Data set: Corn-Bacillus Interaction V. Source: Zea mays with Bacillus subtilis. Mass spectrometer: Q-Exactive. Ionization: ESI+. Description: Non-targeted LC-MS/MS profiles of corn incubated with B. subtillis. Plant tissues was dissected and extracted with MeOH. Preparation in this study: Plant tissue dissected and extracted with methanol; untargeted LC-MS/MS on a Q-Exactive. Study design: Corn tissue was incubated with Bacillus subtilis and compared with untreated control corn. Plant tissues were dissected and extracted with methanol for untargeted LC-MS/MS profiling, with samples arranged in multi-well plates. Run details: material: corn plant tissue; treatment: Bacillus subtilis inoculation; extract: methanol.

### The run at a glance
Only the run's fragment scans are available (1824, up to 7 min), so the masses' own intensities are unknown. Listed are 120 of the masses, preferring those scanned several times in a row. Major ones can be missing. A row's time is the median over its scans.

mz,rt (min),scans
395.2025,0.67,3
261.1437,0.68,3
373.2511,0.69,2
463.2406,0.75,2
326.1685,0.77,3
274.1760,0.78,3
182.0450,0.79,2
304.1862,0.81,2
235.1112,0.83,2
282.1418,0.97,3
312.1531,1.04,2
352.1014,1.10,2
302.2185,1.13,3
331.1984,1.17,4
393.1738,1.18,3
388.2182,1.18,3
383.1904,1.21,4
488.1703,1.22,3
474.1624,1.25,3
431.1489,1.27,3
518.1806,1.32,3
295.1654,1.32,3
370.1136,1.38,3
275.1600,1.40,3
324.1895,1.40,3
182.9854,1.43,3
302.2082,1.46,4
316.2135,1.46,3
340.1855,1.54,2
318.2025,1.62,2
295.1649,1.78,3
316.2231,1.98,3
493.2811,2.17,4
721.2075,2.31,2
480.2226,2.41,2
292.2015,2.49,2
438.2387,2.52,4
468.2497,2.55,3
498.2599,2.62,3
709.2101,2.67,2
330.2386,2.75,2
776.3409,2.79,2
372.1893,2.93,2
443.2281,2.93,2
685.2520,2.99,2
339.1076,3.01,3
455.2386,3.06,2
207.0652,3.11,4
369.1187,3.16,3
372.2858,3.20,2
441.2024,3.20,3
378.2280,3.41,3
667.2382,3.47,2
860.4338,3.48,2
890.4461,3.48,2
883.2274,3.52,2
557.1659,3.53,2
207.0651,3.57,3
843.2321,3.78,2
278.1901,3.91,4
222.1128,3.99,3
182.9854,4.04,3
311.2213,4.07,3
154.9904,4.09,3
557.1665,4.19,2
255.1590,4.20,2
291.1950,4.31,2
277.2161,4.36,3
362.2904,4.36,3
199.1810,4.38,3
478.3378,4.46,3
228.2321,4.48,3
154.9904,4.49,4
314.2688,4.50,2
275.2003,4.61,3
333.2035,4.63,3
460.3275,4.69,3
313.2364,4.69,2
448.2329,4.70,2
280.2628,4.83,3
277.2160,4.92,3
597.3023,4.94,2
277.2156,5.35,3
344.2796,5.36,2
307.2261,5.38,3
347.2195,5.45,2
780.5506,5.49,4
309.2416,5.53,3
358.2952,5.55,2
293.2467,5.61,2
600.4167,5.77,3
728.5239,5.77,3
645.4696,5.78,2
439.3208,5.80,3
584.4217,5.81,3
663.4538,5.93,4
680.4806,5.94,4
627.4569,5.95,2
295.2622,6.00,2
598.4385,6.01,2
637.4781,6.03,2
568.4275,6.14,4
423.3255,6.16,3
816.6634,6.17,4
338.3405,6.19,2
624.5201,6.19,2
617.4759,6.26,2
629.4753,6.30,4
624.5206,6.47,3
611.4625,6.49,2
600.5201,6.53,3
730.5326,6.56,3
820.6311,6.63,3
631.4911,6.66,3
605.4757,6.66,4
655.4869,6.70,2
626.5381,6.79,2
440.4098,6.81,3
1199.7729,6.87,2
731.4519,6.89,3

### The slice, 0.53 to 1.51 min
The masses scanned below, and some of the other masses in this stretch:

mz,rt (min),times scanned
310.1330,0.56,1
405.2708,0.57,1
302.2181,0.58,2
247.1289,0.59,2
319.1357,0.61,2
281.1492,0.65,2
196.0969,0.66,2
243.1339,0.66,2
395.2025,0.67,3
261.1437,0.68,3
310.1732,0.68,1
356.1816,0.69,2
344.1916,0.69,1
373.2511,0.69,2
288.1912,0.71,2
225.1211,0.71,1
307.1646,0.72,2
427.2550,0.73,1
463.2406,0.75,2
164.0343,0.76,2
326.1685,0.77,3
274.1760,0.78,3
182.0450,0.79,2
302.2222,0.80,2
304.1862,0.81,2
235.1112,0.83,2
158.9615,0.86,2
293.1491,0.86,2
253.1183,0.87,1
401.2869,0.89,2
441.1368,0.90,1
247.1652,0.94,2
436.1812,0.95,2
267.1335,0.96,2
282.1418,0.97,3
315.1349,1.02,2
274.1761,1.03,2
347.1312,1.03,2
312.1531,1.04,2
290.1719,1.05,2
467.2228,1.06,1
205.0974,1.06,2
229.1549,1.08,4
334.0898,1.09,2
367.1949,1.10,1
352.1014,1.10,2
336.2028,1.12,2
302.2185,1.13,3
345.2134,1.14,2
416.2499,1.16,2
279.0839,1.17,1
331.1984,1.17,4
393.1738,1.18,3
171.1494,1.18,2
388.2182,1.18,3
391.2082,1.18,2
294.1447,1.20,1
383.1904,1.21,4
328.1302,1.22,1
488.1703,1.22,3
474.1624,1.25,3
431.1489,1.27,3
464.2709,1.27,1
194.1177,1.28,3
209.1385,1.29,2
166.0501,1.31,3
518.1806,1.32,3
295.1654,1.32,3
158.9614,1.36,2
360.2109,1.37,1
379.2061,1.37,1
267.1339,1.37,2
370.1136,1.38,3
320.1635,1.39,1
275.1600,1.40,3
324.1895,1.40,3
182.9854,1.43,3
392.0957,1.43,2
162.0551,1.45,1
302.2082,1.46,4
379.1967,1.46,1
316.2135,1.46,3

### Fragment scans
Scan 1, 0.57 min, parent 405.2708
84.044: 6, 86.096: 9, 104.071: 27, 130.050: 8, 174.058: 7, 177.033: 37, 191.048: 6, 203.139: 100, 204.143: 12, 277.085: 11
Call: Possibly a dimer of the ion at 203.139. Small ions: 130.050 C5H8NO3+, 104.071 C4H10NO2+, 86.096 C5H12N+, 84.044 C4H6NO+.

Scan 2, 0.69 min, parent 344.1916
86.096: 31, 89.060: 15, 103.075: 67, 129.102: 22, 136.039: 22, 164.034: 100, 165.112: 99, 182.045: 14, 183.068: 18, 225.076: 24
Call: Ion formula C13H30NO9+; adduct and structure open. Likely class: Organooxygen compounds. A better scan would help confirm this.
Assigned peaks:
m/z 182.045 C8H8NO4+
m/z 165.112 C7H17O4+
m/z 164.034 C8H6NO3+
m/z 103.075 C5H11O2+
m/z 89.060 C4H9O2+

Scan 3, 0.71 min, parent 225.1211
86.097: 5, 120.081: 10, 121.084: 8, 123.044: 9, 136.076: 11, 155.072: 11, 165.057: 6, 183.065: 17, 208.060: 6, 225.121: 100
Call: Tentative composition C9H18N2NaO3+. This ion alone may not settle the call.

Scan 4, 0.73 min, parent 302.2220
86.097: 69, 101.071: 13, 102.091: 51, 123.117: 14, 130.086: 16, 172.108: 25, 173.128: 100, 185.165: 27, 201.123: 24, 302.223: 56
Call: Small ions: 123.117 C9H15+, 101.071 C4H9N2O+, 86.097 C5H12N+.

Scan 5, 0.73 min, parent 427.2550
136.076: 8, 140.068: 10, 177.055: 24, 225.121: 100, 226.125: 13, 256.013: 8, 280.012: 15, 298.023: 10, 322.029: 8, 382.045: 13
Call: Tentative composition C20H35N4O6+. This spectrum alone may not be enough to confirm it.
Assigned peaks:
m/z 177.055 C10H9O3+
m/z 136.076 C8H10NO+

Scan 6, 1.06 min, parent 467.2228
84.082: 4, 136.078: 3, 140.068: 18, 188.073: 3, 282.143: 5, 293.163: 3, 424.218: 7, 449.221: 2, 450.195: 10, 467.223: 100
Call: Neutral losses: NH3 to 450.195, HNCO to 424.218. Small ions: 84.082 C5H10N+.

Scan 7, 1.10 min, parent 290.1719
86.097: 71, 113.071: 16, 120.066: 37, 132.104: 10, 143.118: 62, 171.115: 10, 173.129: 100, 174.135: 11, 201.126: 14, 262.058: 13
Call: C12H24N3O5+; most likely C12H23N3O5 as [M+H]+. No structure assigned.
Chance of each structure for C12H23N3O5 [M+H]+:
Leu-Ser-Ala, CC(C)CC(N)C(=O)NC(CO)C(=O)NC(C)C(=O)O: 0.08
Ser-Leu-Ala, CC(C)CC(NC(=O)C(N)CO)C(=O)NC(C)C(=O)O: 0.07
Gly-Leu-Thr, CC(C)CC(NC(=O)CN)C(=O)NC(C(=O)O)C(C)O: 0.06
other: 0.79
Assigned peaks:
m/z 201.126 C12H15N3+•
m/z 173.129 C8H17N2O2+
m/z 143.118 C7H15N2O+
m/z 120.066 C4H10NO3+
m/z 113.071 C5H9N2O+
m/z 86.097 C5H12N+

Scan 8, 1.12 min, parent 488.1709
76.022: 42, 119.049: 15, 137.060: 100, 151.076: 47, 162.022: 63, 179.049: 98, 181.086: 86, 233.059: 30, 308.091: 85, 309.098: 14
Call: C20H30N3O9S+; most likely C20H29N3O9S as [M+H]+. No structure assigned. Likely class: Carboxylic acids and derivatives.
Chance of each structure for C20H29N3O9S [M+H]+:
COc1cc(C(CCO)SCC(NC(=O)CCC(N)C(=O)O)C(=O)NCC(=O)O)ccc1O (in silico): 0.18
COc1cc(CC(CO)SCC(NC(=O)CCC(N)C(=O)O)C(=O)NCC(=O)O)ccc1O: 0.06
other: 0.76
Assigned peaks:
m/z 181.086 C10H13O3+
m/z 162.022 C5H8NO3S+
m/z 151.076 C9H11O2+
m/z 137.060 C8H9O2+
m/z 119.049 C8H7O+
m/z 76.022 C2H6NS+

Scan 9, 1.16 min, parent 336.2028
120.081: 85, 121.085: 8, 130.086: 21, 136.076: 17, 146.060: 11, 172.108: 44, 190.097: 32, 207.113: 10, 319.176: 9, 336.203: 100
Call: C16H26N5O3+; most likely C16H25N5O3 as [M+H]+. No structure assigned.
Chance of each structure for C16H25N5O3 [M+H]+:
COC(=O)C(CCCNC(=N)N)NC(=O)C(N)Cc1ccccc1 (in silico): 0.09
N=C(N)NCCCCC(NC(=O)C(N)Cc1ccccc1)C(=O)O (in silico): 0.04
other: 0.87
Assigned peaks:
m/z 336.203 C16H26N5O3+ (precursor)
m/z 319.176 C16H23N4O3+
m/z 207.113 C11H15N2O2+
m/z 190.097 C10H12N3O+
m/z 172.108 C7H14N3O2+
m/z 146.060 C9H8NO+
m/z 136.076 C8H10NO+
m/z 130.086 C6H12NO2+
m/z 120.081 C8H10N+

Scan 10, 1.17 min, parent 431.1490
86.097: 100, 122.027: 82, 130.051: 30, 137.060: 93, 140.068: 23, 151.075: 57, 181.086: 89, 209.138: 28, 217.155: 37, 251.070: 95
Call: C18H27N2O8S+; most likely C18H26N2O8S as [M+H]+. No structure assigned.
Chance of each structure for C18H26N2O8S [M+H]+:
COc1cc(C(CCO)SCC(NC(=O)CCC(N)C(=O)O)C(=O)O)ccc1O (in silico): 0.11
other: 0.89
Assigned peaks:
m/z 217.155 C10H21N2O3+
m/z 209.138 C9H21O5+
m/z 181.086 C10H13O3+
m/z 151.075 C9H11O2+
m/z 137.060 C8H9O2+
m/z 130.051 C8H6N2+•
m/z 122.027 C3H8NO2S+
m/z 86.097 C5H12N+

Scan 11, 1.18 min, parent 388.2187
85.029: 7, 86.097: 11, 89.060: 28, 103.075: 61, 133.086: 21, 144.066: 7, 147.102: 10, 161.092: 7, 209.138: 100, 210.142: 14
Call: C15H34NO10+; most likely C15H30O10 as [M+NH4]+. No structure assigned.
Chance of each structure for C15H30O10 [M+NH4]+:
COCCOCCOCCOCCOC1OC(CO)C(O)C(O)C1O (in silico): 0.22
other: 0.78
Assigned peaks:
m/z 209.138 C9H21O5+
m/z 147.102 C7H15O3+
m/z 133.086 C6H13O3+
m/z 103.075 C5H11O2+
m/z 89.060 C4H9O2+
m/z 85.029 C4H5O2+

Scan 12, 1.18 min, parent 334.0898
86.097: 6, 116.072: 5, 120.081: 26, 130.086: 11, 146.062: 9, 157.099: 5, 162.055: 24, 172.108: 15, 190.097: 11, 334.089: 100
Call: Small ions: 120.081 C8H10N+, 86.097 C5H12N+.

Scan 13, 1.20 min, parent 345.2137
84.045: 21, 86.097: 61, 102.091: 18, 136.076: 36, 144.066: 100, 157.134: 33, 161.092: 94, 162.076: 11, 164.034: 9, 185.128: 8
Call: C15H29N4O5+; most likely C15H28N4O5 as [M+H]+. No structure assigned.
Assigned peaks:
m/z 185.128 C9H17N2O2+
m/z 164.034 C8H6NO3+
m/z 162.076 C6H12NO4+
m/z 161.092 C6H13N2O3+
m/z 157.134 C8H17N2O+
m/z 144.066 C6H10NO3+
m/z 136.076 C8H10NO+
m/z 102.091 C5H12NO+
m/z 86.097 C5H12N+
m/z 84.045 C4H6NO+

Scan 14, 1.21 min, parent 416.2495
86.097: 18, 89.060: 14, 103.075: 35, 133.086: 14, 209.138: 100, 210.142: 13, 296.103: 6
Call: Small ions: 89.060 C4H9O2+, 86.097 C5H12N+.

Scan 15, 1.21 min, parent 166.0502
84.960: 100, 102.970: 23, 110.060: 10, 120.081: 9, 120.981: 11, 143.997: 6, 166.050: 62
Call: Likely calcium adduct ion: CaC2H12N3O3+.

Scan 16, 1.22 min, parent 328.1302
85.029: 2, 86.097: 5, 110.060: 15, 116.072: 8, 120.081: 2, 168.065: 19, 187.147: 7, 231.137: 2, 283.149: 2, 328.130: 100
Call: Small ions: 120.081 C8H10N+, 116.072 C5H10NO2+, 86.097 C5H12N+, 85.029 C4H5O2+.

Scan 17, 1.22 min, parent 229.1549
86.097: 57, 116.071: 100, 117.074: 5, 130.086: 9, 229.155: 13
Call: Tentatively H-Ile-Pro-OH, CCC(C)C(N)C(=O)N1CCCC1C(=O)O or a related isomer (C11H20N2O3, [M+H]+).
Chance of each structure for C11H20N2O3 [M+H]+:
H-Ile-Pro-OH, CCC(C)C(N)C(=O)N1CCCC1C(=O)O: 0.18
Leucylproline, CC(C)CC(N)C(=O)N1CCCC1C(=O)O: 0.14
other: 0.68
Assigned peaks:
m/z 229.155 C11H21N2O3+ (precursor)
m/z 130.086 C6H12NO2+
m/z 116.071 C5H10NO2+
m/z 86.097 C5H12N+

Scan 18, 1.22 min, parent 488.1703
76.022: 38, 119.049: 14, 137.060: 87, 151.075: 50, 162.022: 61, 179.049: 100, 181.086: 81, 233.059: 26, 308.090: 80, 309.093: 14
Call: C20H30N3O9S+; most likely C20H29N3O9S as [M+H]+. No structure assigned.
Chance of each structure for C20H29N3O9S [M+H]+:
COc1cc(C(CCO)SCC(NC(=O)CCC(N)C(=O)O)C(=O)NCC(=O)O)ccc1O (in silico): 0.18
COc1cc(CC(CO)SCC(NC(=O)CCC(N)C(=O)O)C(=O)NCC(=O)O)ccc1O: 0.06
other: 0.76
Assigned peaks:
m/z 181.086 C10H13O3+
m/z 162.022 C5H8NO3S+
m/z 151.075 C9H11O2+
m/z 137.060 C8H9O2+
m/z 119.049 C8H7O+
m/z 76.022 C2H6NS+

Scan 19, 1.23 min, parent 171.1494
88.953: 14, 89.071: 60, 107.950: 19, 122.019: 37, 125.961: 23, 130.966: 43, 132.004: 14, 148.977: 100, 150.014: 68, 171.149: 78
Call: Tentative composition C9H19N2O+. A better scan would help confirm this. Much of the strong signal is not assigned to this ion.

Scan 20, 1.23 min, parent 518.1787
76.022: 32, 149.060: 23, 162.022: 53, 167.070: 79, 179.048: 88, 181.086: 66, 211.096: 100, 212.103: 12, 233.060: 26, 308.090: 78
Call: C21H32N3O10S+; most likely C21H31N3O10S as [M+H]+. No structure assigned.
Chance of each structure for C21H31N3O10S [M+H]+:
COc1cc(C(CCO)SCC(NC(=O)CCC(N)C(=O)O)C(=O)NCC(=O)O)cc(OC)c1O (in silico): 0.22
other: 0.78
Assigned peaks:
m/z 212.103 C9H14N3O3+
m/z 211.096 C11H15O4+
m/z 181.086 C10H13O3+
m/z 167.070 C9H11O3+
m/z 162.022 C5H8NO3S+
m/z 149.060 C9H9O2+
m/z 76.022 C2H6NS+

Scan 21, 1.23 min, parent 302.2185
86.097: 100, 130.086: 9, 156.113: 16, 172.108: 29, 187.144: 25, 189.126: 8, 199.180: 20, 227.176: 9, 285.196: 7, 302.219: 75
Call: Tentative composition C13H28N5O3+.
Assigned peaks:
m/z 302.219 C13H28N5O3+ (precursor)
m/z 227.176 C12H23N2O2+
m/z 199.180 C11H23N2O+
m/z 187.144 C9H19N2O2+
m/z 172.108 C7H14N3O2+
m/z 156.113 C7H14N3O+
m/z 130.086 C6H12NO2+
m/z 86.097 C5H12N+

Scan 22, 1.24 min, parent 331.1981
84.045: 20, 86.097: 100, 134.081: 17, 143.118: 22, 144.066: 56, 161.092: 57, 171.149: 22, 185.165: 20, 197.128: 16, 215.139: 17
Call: C14H27N4O5+; most likely C14H26N4O5 as [M+H]+. No structure assigned.
Assigned peaks:
m/z 215.139 C10H19N2O3+
m/z 197.128 C10H17N2O2+
m/z 185.165 C10H21N2O+
m/z 171.149 C9H19N2O+
m/z 161.092 C6H13N2O3+
m/z 144.066 C6H10NO3+
m/z 143.118 C7H15N2O+
m/z 134.081 C5H12NO3+
m/z 86.097 C5H12N+
m/z 84.045 C4H6NO+

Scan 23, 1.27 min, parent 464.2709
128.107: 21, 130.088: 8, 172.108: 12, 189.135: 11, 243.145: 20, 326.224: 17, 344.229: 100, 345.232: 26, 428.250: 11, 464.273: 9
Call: Neutral losses: 2 H2O to 428.250.

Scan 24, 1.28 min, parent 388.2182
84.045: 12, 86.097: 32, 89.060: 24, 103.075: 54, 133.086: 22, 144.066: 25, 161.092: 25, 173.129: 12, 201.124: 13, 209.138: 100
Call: Ion formula C15H34NO10+; adduct and structure open.
Assigned peaks:
m/z 209.138 C9H21O5+
m/z 133.086 C6H13O3+
m/z 103.075 C5H11O2+
m/z 89.060 C4H9O2+

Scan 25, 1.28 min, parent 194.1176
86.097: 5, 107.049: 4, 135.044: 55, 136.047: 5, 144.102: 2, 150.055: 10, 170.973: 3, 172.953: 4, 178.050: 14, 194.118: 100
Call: C11H16NO2+; most likely C11H15NO2 as [M+H]+. No structure assigned.
Assigned peaks:
m/z 194.118 C11H16NO2+ (precursor)
m/z 150.055 C8H8NO2+
m/z 144.102 C7H14NO2+
m/z 135.044 C8H7O2+
m/z 107.049 C7H7O+
m/z 86.097 C5H12N+

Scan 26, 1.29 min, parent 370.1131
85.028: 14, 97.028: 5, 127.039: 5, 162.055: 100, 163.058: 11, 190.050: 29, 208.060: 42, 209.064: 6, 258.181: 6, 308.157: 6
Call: C16H20NO9+; most likely C16H19NO9 as [M+H]+. No structure assigned.
Chance of each structure for C16H19NO9 [M+H]+:
7-hydroxy-2-oxindole-3-acetic acid beta-glucoside, O=C(O)CC1C(=O)Nc2c(OC3OC(CO)C(O)C(O)C3O)cccc21: 0.15
other: 0.85
Assigned peaks:
m/z 208.060 C10H10NO4+
m/z 190.050 C10H8NO3+
m/z 162.055 C9H8NO2+
m/z 127.039 C6H7O3+
m/z 97.028 C5H5O2+
m/z 85.028 C4H5O2+

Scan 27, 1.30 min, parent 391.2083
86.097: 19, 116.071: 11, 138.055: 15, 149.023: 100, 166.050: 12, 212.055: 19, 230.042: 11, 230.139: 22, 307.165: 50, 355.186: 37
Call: C17H31N2O8+; most likely C17H30N2O8 as [M+H]+. No structure assigned. A better scan would help confirm this.
Chance of each structure for C17H30N2O8 [M+H]+:
CC(C)CC(NCC(=O)C(O)C(O)C(O)CO)C(=O)N1CCCC1C(=O)O (in silico): 0.12
other: 0.88
Assigned peaks:
m/z 355.186 C17H27N2O6+
m/z 307.165 C16H23N2O4+
m/z 230.139 C11H20NO4+
m/z 230.042 C9H10O7+•
m/z 212.055 C9H10NO5+
m/z 166.050 C8H8NO3+
m/z 149.023 C8H5O3+
m/z 138.055 C7H8NO2+
m/z 116.071 C5H10NO2+
m/z 86.097 C5H12N+

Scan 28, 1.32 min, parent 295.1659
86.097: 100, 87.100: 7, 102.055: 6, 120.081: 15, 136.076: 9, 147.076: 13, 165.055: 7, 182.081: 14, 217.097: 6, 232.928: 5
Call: Tentatively H-Leu-Tyr-OH, CC(C)CC(N)C(=O)NC(Cc1ccc(O)cc1)C(=O)O or a related isomer (C15H22N2O4, [M+H]+).
Assigned peaks:
m/z 217.097 C12H13N2O2+
m/z 182.081 C9H12NO3+
m/z 165.055 C9H9O3+
m/z 147.076 C5H11N2O3+
m/z 136.076 C8H10NO+
m/z 120.081 C8H10N+
m/z 102.055 C4H8NO2+
m/z 86.097 C5H12N+

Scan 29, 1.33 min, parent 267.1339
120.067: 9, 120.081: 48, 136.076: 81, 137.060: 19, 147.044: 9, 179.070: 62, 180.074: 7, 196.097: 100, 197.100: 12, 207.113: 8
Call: C13H19N2O4+; most likely C13H18N2O4 as [M+H]+. No structure assigned.
Assigned peaks:
m/z 207.113 C11H15N2O2+
m/z 196.097 C10H14NO3+
m/z 179.070 C10H11O3+
m/z 147.044 C9H7O2+
m/z 137.060 C8H9O2+
m/z 136.076 C8H10NO+
m/z 120.081 C8H10N+

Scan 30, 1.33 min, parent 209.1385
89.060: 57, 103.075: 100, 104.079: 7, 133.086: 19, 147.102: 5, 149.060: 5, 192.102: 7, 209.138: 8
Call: Likely COCCOCCOCCOCCO (C9H20O5, [M+H]+).
Chance of each structure for C9H20O5 [M+H]+:
COCCOCCOCCOCCO: 0.81
other: 0.19
Assigned peaks:
m/z 209.138 C9H21O5+ (precursor)
m/z 147.102 C7H15O3+ (piece *CCOCCOCCOC)
m/z 133.086 C6H13O3+
m/z 103.075 C5H11O2+ (piece *CCOCCOC)
m/z 89.060 C4H9O2+

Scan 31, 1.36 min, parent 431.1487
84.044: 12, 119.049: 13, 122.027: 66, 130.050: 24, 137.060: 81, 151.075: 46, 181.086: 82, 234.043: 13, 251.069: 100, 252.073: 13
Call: C18H27N2O8S+; most likely C18H26N2O8S as [M+H]+. No structure assigned.
Chance of each structure for C18H26N2O8S [M+H]+:
COc1cc(C(CCO)SCC(NC(=O)CCC(N)C(=O)O)C(=O)O)ccc1O (in silico): 0.11
other: 0.89
Assigned peaks:
m/z 234.043 C8H12NO5S+
m/z 181.086 C10H13O3+
m/z 151.075 C9H11O2+
m/z 137.060 C8H9O2+
m/z 130.050 C5H8NO3+
m/z 122.027 C3H8NO2S+
m/z 119.049 C8H7O+
m/z 84.044 C4H6NO+

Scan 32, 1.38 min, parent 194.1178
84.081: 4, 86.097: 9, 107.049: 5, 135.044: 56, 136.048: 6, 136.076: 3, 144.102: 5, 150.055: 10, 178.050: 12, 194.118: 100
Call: C11H16NO2+; most likely C11H15NO2 as [M+H]+. No structure assigned.
Assigned peaks:
m/z 194.118 C11H16NO2+ (precursor)
m/z 150.055 C8H8NO2+
m/z 144.102 C7H14NO2+
m/z 136.076 C8H10NO+
m/z 135.044 C8H7O2+
m/z 107.049 C7H7O+
m/z 86.097 C5H12N+
m/z 84.081 C5H10N+

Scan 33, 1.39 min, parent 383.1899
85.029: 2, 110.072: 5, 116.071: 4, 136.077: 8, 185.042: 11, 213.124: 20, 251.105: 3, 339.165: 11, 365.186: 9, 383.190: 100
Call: Tentative composition C15H28N4NaO6+. A better scan would help confirm this.
Assigned peaks:
m/z 383.190 C15H28N4NaO6+ (precursor)
m/z 185.042 C6H10NaO5+
m/z 116.071 C5H10NO2+
m/z 85.029 C4H5O2+

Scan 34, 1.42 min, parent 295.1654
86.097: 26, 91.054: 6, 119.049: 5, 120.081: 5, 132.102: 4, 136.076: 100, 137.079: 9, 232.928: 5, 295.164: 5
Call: Ion formula C15H23N2O4+; adduct and structure open. Likely class: Carboxylic acids and derivatives.
Assigned peaks:
m/z 295.164 C15H23N2O4+ (precursor)
m/z 136.076 C8H10NO+
m/z 132.102 C6H14NO2+
m/z 120.081 C8H10N+
m/z 119.049 C8H7O+
m/z 91.054 C7H7+
m/z 86.097 C5H12N+

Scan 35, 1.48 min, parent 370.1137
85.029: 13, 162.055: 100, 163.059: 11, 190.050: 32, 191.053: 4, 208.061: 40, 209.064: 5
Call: C16H20NO9+; most likely C16H19NO9 as [M+H]+. No structure assigned.
Chance of each structure for C16H19NO9 [M+H]+:
7-hydroxy-2-oxindole-3-acetic acid beta-glucoside, O=C(O)CC1C(=O)Nc2c(OC3OC(CO)C(O)C(O)C3O)cccc21: 0.15
other: 0.85
Assigned peaks:
m/z 208.061 C10H10NO4+
m/z 190.050 C10H8NO3+
m/z 162.055 C9H8NO2+
m/z 85.029 C4H5O2+

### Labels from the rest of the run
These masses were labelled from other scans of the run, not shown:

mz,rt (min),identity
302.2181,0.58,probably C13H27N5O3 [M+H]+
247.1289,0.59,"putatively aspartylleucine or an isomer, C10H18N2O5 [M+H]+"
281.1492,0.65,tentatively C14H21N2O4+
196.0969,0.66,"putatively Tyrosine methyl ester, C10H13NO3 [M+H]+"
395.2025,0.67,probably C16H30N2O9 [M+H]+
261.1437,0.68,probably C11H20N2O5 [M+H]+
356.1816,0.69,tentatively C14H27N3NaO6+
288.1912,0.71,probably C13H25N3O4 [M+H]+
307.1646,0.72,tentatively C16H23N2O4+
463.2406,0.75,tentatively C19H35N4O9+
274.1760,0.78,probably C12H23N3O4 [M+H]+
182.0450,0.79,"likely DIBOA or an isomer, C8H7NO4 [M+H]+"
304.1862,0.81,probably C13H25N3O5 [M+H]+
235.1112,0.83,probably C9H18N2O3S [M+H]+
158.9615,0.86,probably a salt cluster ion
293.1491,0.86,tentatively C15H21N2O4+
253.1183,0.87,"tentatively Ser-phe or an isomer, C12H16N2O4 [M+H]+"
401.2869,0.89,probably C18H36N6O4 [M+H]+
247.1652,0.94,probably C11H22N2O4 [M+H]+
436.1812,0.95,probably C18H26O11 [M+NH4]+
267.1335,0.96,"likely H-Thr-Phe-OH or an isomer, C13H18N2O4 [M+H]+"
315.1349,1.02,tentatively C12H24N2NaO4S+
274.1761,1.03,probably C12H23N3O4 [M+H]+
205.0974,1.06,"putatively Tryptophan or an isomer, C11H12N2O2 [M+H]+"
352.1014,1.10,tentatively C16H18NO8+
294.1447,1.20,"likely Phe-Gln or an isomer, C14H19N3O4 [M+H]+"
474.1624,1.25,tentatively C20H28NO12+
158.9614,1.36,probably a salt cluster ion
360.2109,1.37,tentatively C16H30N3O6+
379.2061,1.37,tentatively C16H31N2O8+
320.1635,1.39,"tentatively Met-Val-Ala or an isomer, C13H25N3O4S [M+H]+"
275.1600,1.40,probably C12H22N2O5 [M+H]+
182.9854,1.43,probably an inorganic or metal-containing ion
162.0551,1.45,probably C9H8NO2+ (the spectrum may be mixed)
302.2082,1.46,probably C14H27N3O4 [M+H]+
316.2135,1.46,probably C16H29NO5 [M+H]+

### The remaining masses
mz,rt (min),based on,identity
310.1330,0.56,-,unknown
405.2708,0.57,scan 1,unknown
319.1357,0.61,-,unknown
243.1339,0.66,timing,probably [M+H-H2O]+ of the molecule that gives 261.1437 (C11H20N2O5)
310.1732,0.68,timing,probably [M+Na]+ of the molecule that gives 288.1912 (C13H25N3O4)
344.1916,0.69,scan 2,probably C13H30NO9+
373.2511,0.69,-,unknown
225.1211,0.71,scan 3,tentatively C9H18N2NaO3+
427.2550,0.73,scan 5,tentatively C20H35N4O6+
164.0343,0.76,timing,probably [M+H-H2O]+ of the molecule that gives 182.0450 (likely DIBOA or an isomer)
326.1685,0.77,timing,probably [M+Na]+ of the molecule that gives 304.1862 (C13H25N3O5)
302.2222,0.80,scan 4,unknown
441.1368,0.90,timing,probably [M+Na]+ of the molecule that gives 436.1812 (C18H26O11)
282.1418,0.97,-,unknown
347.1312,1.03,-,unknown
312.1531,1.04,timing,probably [M+Na]+ of the molecule that gives 290.1719 (C12H23N3O5)
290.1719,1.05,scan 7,probably C12H23N3O5 [M+H]+
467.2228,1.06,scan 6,unknown
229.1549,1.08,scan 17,"tentatively H-Ile-Pro-OH or an isomer, C11H20N2O3 [M+H]+"
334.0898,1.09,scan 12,unknown
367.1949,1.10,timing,probably [M+Na]+ of the molecule that gives 345.2134 (C15H28N4O5)
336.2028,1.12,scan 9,probably C16H25N5O3 [M+H]+
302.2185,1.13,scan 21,tentatively C13H28N5O3+
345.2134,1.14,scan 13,probably C15H28N4O5 [M+H]+
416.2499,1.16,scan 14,unknown
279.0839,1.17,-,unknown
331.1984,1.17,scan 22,probably C14H26N4O5 [M+H]+
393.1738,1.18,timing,probably [M+Na]+ of the molecule that gives 388.2182 (C15H30O10)
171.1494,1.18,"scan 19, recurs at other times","tentatively C9H19N2O+ (the spectrum may be mixed) (perhaps background, or a peak's tail)"
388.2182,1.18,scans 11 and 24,probably C15H30O10 [M+NH4]+
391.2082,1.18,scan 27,probably C17H30N2O8 [M+H]+
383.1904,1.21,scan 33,tentatively C15H28N4NaO6+
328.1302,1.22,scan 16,unknown
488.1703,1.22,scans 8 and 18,probably C20H29N3O9S [M+H]+
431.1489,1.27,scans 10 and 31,probably C18H26N2O8S [M+H]+
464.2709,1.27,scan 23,unknown
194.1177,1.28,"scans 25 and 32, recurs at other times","probably C11H15NO2 [M+H]+ (perhaps background, or a peak's tail)"
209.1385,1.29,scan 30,"likely COCCOCCOCCOCCO, C9H20O5 [M+H]+, usually a lab contaminant"
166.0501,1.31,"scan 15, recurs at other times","probably a calcium adduct ion (perhaps background, or a peak's tail)"
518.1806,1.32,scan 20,probably C21H31N3O10S [M+H]+
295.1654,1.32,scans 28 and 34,"tentatively H-Leu-Tyr-OH or an isomer, C15H22N2O4 [M+H]+"
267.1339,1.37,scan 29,probably C13H18N2O4 [M+H]+
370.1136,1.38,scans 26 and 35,probably C16H19NO9 [M+H]+
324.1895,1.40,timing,probably [M+Na]+ of the molecule that gives 302.2082 (C14H27N3O4)
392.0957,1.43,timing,probably [M+Na]+ of the molecule that gives 370.1136 (C16H19NO9)
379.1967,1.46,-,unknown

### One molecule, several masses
- At 0.68 min, 2 masses probably come from one molecule, C11H20N2O5: 261.1437 [M+H]+ and 243.1339 [M+H-H2O]+.
- At 0.71 min, 2 masses probably come from one molecule, C13H25N3O4: 288.1912 [M+H]+ and 310.1732 [M+Na]+.
- At 0.79 min, 2 masses probably come from one molecule, likely DIBOA or an isomer (C8H7NO4): 182.0450 [M+H]+ and 164.0343 [M+H-H2O]+.
- At 0.81 min, 2 masses probably come from one molecule, C13H25N3O5: 304.1862 [M+H]+ and 326.1685 [M+Na]+.
- At 0.95 min, 2 masses probably come from one molecule, C18H26O11: 436.1812 [M+NH4]+ and 441.1368 [M+Na]+.
- At 1.05 min, 2 masses probably come from one molecule, C12H23N3O5: 290.1719 [M+H]+ and 312.1531 [M+Na]+.
- At 1.14 min, 2 masses probably come from one molecule, C15H28N4O5: 345.2134 [M+H]+ and 367.1949 [M+Na]+.
- At 1.18 min, 2 masses probably come from one molecule, C15H30O10: 388.2182 [M+NH4]+ and 393.1738 [M+Na]+.
- At 1.38 min, 2 masses probably come from one molecule, C16H19NO9: 370.1136 [M+H]+ and 392.0957 [M+Na]+.
- At 1.46 min, 2 masses probably come from one molecule, C14H27N3O4: 302.2082 [M+H]+ and 324.1895 [M+Na]+.